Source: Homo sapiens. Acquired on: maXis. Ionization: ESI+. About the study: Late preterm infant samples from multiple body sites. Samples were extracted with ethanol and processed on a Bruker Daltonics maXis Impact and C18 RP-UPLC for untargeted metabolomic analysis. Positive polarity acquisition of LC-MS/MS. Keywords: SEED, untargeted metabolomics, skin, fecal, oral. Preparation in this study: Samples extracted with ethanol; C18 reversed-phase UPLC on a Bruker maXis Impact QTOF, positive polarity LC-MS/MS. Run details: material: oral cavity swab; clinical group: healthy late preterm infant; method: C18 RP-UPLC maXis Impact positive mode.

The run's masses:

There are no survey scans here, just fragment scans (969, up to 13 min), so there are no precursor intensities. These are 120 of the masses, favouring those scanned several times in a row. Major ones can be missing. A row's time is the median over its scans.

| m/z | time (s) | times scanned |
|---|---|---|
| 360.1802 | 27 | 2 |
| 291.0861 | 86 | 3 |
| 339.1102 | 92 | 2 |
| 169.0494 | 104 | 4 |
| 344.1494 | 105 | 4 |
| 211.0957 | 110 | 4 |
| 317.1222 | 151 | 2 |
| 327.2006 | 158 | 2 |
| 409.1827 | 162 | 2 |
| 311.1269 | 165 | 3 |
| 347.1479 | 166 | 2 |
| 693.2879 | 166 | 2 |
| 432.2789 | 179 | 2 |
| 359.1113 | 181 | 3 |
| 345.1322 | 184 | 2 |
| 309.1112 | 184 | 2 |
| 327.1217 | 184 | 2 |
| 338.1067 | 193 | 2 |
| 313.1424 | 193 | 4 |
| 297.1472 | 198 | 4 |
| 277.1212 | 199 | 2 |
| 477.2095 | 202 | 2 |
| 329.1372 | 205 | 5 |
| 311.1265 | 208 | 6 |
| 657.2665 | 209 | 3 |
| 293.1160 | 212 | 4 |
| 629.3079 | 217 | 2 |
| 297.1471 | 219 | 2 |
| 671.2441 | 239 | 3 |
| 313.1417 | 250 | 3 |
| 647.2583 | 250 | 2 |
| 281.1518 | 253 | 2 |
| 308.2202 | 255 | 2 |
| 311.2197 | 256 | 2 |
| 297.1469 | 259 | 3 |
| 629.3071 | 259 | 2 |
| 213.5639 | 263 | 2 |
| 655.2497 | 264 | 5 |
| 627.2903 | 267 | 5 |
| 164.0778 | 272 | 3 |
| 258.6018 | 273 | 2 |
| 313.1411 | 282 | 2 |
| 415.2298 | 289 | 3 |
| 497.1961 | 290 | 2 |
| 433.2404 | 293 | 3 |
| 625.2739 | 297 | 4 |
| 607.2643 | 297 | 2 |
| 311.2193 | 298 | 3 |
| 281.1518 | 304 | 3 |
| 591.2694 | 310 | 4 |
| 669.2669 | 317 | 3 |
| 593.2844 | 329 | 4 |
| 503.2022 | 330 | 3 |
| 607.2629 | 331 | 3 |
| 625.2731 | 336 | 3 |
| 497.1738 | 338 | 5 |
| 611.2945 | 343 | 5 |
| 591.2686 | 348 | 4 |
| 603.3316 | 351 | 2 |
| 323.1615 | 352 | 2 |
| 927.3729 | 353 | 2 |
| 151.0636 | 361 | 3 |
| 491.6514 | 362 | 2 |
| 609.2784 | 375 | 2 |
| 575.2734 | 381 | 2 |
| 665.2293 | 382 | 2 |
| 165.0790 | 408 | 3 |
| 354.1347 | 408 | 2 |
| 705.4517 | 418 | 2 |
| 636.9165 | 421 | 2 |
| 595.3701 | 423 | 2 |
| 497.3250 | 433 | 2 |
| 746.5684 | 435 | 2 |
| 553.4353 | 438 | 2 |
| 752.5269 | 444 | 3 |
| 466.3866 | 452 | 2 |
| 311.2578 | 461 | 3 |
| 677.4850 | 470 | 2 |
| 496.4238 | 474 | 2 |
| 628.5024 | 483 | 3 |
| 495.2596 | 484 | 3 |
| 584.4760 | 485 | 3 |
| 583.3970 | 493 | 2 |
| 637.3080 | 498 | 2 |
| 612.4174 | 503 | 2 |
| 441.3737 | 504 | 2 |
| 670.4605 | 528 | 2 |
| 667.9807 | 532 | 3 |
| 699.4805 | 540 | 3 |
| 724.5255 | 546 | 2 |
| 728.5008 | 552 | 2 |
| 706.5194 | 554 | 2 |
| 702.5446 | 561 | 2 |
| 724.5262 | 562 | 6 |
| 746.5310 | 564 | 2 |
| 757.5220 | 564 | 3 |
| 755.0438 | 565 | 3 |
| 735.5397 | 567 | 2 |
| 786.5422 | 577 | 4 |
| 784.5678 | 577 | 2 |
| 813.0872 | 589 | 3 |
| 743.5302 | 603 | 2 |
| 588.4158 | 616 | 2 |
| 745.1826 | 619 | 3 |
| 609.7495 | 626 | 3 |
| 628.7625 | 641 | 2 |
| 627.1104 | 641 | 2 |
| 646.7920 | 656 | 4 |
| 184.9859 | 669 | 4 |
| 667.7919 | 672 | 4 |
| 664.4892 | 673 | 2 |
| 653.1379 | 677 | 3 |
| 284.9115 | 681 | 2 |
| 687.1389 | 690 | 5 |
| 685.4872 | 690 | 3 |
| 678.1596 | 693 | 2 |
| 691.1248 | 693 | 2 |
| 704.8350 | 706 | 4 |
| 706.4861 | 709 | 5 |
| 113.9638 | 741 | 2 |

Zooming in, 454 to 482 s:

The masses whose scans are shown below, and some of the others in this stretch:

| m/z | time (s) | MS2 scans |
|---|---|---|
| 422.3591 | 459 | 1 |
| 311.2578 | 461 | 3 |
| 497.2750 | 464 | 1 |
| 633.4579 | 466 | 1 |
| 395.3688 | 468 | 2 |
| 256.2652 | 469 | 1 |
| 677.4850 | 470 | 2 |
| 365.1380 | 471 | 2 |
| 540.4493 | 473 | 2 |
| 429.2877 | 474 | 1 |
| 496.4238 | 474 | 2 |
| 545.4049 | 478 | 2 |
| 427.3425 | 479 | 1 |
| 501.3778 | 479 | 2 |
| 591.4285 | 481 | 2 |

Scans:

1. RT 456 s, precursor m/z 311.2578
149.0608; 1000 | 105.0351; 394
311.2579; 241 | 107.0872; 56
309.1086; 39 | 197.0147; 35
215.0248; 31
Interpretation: Ranked ion formulas (unconfirmed): C19H35O3+, score 0.74. Under C19H35O3+: fragments: 107.0872 C8H11+, 105.0351 C7H5O+. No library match.

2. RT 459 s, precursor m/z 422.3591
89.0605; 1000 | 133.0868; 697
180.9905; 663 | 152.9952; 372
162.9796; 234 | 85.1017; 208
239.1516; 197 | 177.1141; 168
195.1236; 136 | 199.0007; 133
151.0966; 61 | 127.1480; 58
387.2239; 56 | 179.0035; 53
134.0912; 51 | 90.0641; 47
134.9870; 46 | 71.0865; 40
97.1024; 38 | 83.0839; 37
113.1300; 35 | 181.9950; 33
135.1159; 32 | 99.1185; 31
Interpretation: Low-mass fragments fit 127.1480 C9H19+, 89.0605 C4H9O2+, 85.1017 C6H13+. Formula: undetermined. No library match.

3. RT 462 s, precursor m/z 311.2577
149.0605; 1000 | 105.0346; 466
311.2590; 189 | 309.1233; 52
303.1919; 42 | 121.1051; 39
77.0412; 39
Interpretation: Ranked ion formulas (unconfirmed): C19H35O3+, score 0.61. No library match.

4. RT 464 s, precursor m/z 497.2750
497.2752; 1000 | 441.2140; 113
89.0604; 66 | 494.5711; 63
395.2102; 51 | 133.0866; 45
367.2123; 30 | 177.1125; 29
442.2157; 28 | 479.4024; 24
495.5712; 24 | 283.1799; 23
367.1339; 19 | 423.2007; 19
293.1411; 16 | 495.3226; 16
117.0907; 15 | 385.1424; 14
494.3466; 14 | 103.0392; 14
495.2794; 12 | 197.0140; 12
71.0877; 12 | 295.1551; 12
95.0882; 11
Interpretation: Tentative composition C24H42NaO9+. This scan alone may not settle the call.

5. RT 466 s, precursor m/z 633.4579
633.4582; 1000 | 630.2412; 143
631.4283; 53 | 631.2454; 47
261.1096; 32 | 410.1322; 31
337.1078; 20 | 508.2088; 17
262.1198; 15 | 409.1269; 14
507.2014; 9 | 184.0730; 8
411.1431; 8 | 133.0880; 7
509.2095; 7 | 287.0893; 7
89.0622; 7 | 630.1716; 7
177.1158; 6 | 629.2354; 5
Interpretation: Tentative composition C32H66NaO10+. Another ion of the same compound would help confirm this.

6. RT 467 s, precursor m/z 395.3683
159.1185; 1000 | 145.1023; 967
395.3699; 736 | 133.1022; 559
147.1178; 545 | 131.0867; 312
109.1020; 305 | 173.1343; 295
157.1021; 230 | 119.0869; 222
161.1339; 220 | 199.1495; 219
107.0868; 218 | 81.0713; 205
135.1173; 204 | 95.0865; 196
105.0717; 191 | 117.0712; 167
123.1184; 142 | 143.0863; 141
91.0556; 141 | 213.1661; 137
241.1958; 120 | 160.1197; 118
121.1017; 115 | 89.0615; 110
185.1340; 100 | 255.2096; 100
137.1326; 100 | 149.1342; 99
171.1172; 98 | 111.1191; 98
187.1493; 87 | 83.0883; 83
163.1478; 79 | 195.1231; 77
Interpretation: Likely formula C29H50O2 ([M+H-2H2O]+, ion C29H47+). Likely class: Steroids and steroid derivatives.
Peaks:
m/z 81.0713 C6H9+
m/z 91.0556 C7H7+
m/z 95.0865 C7H11+
m/z 107.0868 C8H11+
m/z 109.1020 C8H13+
m/z 117.0712 C9H9+
m/z 119.0869 C9H11+
m/z 121.1017 C9H13+
m/z 123.1184 C9H15+
m/z 131.0867 C10H11+
m/z 133.1022 C10H13+
m/z 135.1173 C10H15+
m/z 137.1326 C10H17+
m/z 143.0863 C11H11+
m/z 145.1023 C11H13+
m/z 147.1178 C11H15+
m/z 157.1021 C12H13+
m/z 161.1339 C12H17+
m/z 163.1478 C12H19+
m/z 171.1172 C13H15+
m/z 185.1340 C14H17+
m/z 187.1493 C14H19+
m/z 199.1495 C15H19+
m/z 241.1958 C18H25+
m/z 255.2096 C19H27+
m/z 395.3699 precursor

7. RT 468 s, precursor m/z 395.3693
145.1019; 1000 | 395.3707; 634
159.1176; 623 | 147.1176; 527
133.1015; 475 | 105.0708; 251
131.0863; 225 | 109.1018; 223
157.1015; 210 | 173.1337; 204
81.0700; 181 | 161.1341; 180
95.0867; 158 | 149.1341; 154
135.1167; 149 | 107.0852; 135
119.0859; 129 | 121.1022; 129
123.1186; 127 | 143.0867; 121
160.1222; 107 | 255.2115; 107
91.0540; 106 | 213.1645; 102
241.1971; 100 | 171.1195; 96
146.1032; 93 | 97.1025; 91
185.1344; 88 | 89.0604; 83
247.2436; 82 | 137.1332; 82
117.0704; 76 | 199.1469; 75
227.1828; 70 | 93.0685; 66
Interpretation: Tentative composition C29H47+.
Peaks:
m/z 81.0700 C6H9+
m/z 91.0540 C7H7+
m/z 93.0685 C7H9+
m/z 95.0867 C7H11+
m/z 97.1025 C7H13+
m/z 105.0708 C8H9+
m/z 107.0852 C8H11+
m/z 109.1018 C8H13+
m/z 117.0704 C9H9+
m/z 119.0859 C9H11+
m/z 121.1022 C9H13+
m/z 131.0863 C10H11+
m/z 133.1015 C10H13+
m/z 135.1167 C10H15+
m/z 137.1332 C10H17+
m/z 143.0867 C11H11+
m/z 145.1019 C11H13+
m/z 147.1176 C11H15+
m/z 149.1341 C11H17+
m/z 157.1015 C12H13+
m/z 159.1176 C12H15+
m/z 173.1337 C13H17+
m/z 199.1469 C15H19+
m/z 213.1645 C16H21+
m/z 241.1971 C18H25+
m/z 247.2436 C18H31+
m/z 255.2115 C19H27+
m/z 395.3707 precursor
Ranked candidates:
Ikshusterol, CCC(CCC(C)C1CCC2C3C(O)C=C4CC(O)CCC4(C)C3CCC12C)C(C)C as [M+H-2H2O]+: 19%
Stigmast-4-ene-3,6-diol, CCC(CCC(C)C1CCC2C3CC(O)C4=CC(O)CCC4(C)C3CCC12C)C(C)C as [M+H-2H2O]+: 4%
CCC(CCC(C)C1CCC2C3C=CC4=CC=CCC4(C)C3CCC12C)C(C)C as [M+H]+: 4%
other: 73%

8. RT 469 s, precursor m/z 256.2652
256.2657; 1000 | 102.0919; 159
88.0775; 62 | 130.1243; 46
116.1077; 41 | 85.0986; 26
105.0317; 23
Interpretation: Likely Palmitamide, CCCCCCCCCCCCCCCC(N)=O or a close isomer (C16H33NO, [M+H]+). Likely class: Fatty Acyls.
Peaks:
m/z 102.0919 C5H12NO+
m/z 116.1077 C6H14NO+
m/z 130.1243 C7H16NO+
m/z 256.2657 precursor

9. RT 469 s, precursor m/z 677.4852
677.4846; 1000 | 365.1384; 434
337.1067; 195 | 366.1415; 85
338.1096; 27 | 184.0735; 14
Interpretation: Tentative composition C34H70NaO11+. Another ion of the same compound would help confirm this.

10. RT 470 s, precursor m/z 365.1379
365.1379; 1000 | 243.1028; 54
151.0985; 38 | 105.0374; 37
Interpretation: Tentative composition C20H22NaO5+. This scan alone may not settle the call.

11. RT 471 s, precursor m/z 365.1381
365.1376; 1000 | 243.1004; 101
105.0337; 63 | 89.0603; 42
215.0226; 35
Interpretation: Likely formula C20H22O5 ([M+Na]+, ion C20H22NaO5+). Likely class: Benzene and substituted derivatives. This scan alone may not settle the call.
Peaks:
m/z 105.0337 C7H5O+
m/z 365.1376 precursor
Ranked candidates for C20H22O5 [M+Na]+:
Di(propylene glycol) dibenzoate, CC(COCC(C)OC(=O)c1ccccc1)OC(=O)c1ccccc1: 23%
2-(2-benzoyloxypropoxy)propyl benzoate, CC(COC(=O)c1ccccc1)OCC(C)OC(=O)c1ccccc1: 16%
3-(3-benzoyloxypropoxy)propyl benzoate, O=C(OCCCOCCCOC(=O)c1ccccc1)c1ccccc1: 12%
2-(1-benzoyloxypropan-2-yloxy)propyl benzoate, CC(COC(=O)c1ccccc1)OC(C)COC(=O)c1ccccc1: 5%
other: 44%

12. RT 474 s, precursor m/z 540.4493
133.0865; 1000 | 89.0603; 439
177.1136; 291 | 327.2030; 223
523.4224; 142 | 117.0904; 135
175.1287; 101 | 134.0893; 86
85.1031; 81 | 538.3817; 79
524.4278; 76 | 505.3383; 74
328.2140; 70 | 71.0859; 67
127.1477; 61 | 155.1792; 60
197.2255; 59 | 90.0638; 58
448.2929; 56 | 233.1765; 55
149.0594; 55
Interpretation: Tentatively CCCCCCCCCCCCCCOCCOCCOCCOCCOCCOCCOCCO or a related isomer (C28H58O8, [M+NH4]+). This scan alone may not settle the call.
Peaks:
m/z 71.0859 C5H11+
m/z 117.0904 C6H13O2+
m/z 127.1477 C9H19+
m/z 149.0594 C9H9O2+
m/z 155.1792 C11H23+
m/z 197.2255 C14H29+
m/z 327.2030 C14H31O8+
m/z 523.4224 C28H59O8+ (loss of NH3)

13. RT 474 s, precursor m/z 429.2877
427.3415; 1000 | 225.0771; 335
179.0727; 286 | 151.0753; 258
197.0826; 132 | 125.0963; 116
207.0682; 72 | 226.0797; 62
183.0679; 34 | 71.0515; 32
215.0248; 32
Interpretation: Tentative composition C23H41O7+. This scan alone may not settle the call. Much of the strong signal is not assigned to this ion.

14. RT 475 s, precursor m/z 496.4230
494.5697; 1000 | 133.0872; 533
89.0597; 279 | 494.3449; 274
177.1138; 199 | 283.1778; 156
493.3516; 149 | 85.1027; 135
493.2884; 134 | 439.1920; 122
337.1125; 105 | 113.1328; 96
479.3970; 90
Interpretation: Tentative composition C26H58NO7+. This scan alone may not settle the call.

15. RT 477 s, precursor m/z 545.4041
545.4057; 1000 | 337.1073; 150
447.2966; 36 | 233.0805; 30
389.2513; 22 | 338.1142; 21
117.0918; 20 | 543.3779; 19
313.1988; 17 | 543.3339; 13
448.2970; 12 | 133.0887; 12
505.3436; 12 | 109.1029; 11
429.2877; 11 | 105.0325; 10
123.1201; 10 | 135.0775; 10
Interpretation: Tentative composition C28H58NaO8+. Another ion of the same compound would help confirm this.

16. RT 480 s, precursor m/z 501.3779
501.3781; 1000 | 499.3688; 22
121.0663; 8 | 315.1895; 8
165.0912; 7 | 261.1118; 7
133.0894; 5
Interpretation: Tentative composition C26H54NaO7+. Another ion of the same compound would help confirm this.

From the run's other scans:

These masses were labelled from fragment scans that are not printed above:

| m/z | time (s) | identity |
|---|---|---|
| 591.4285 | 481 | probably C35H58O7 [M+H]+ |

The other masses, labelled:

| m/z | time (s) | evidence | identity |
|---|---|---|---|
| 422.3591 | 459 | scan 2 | not assigned |
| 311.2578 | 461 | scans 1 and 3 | not assigned |
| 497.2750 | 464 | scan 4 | tentatively C24H42NaO9+ |
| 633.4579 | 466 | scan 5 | tentatively C32H66NaO10+ |
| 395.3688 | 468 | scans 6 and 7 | probably C29H50O2 [M+H-2H2O]+ |
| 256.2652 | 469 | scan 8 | likely Palmitamide or an isomer, C16H33NO [M+H]+, usually a lab contaminant |
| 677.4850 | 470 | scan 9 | tentatively C34H70NaO11+ |
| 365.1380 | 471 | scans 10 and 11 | probably C20H22O5 [M+Na]+ |
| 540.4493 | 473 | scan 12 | tentatively CCCCCCCCCCCCCCOCCOCCOCCOCCOCCOCCOCCO or an isomer, C28H58O8 [M+NH4]+, usually a lab contaminant |
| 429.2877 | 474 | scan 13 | tentatively C23H41O7+ (the spectrum may be mixed) |
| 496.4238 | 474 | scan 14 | tentatively C26H58NO7+ |
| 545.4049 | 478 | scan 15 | tentatively C28H58NaO8+ |
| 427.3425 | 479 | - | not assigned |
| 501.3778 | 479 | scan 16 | tentatively C26H54NaO7+ |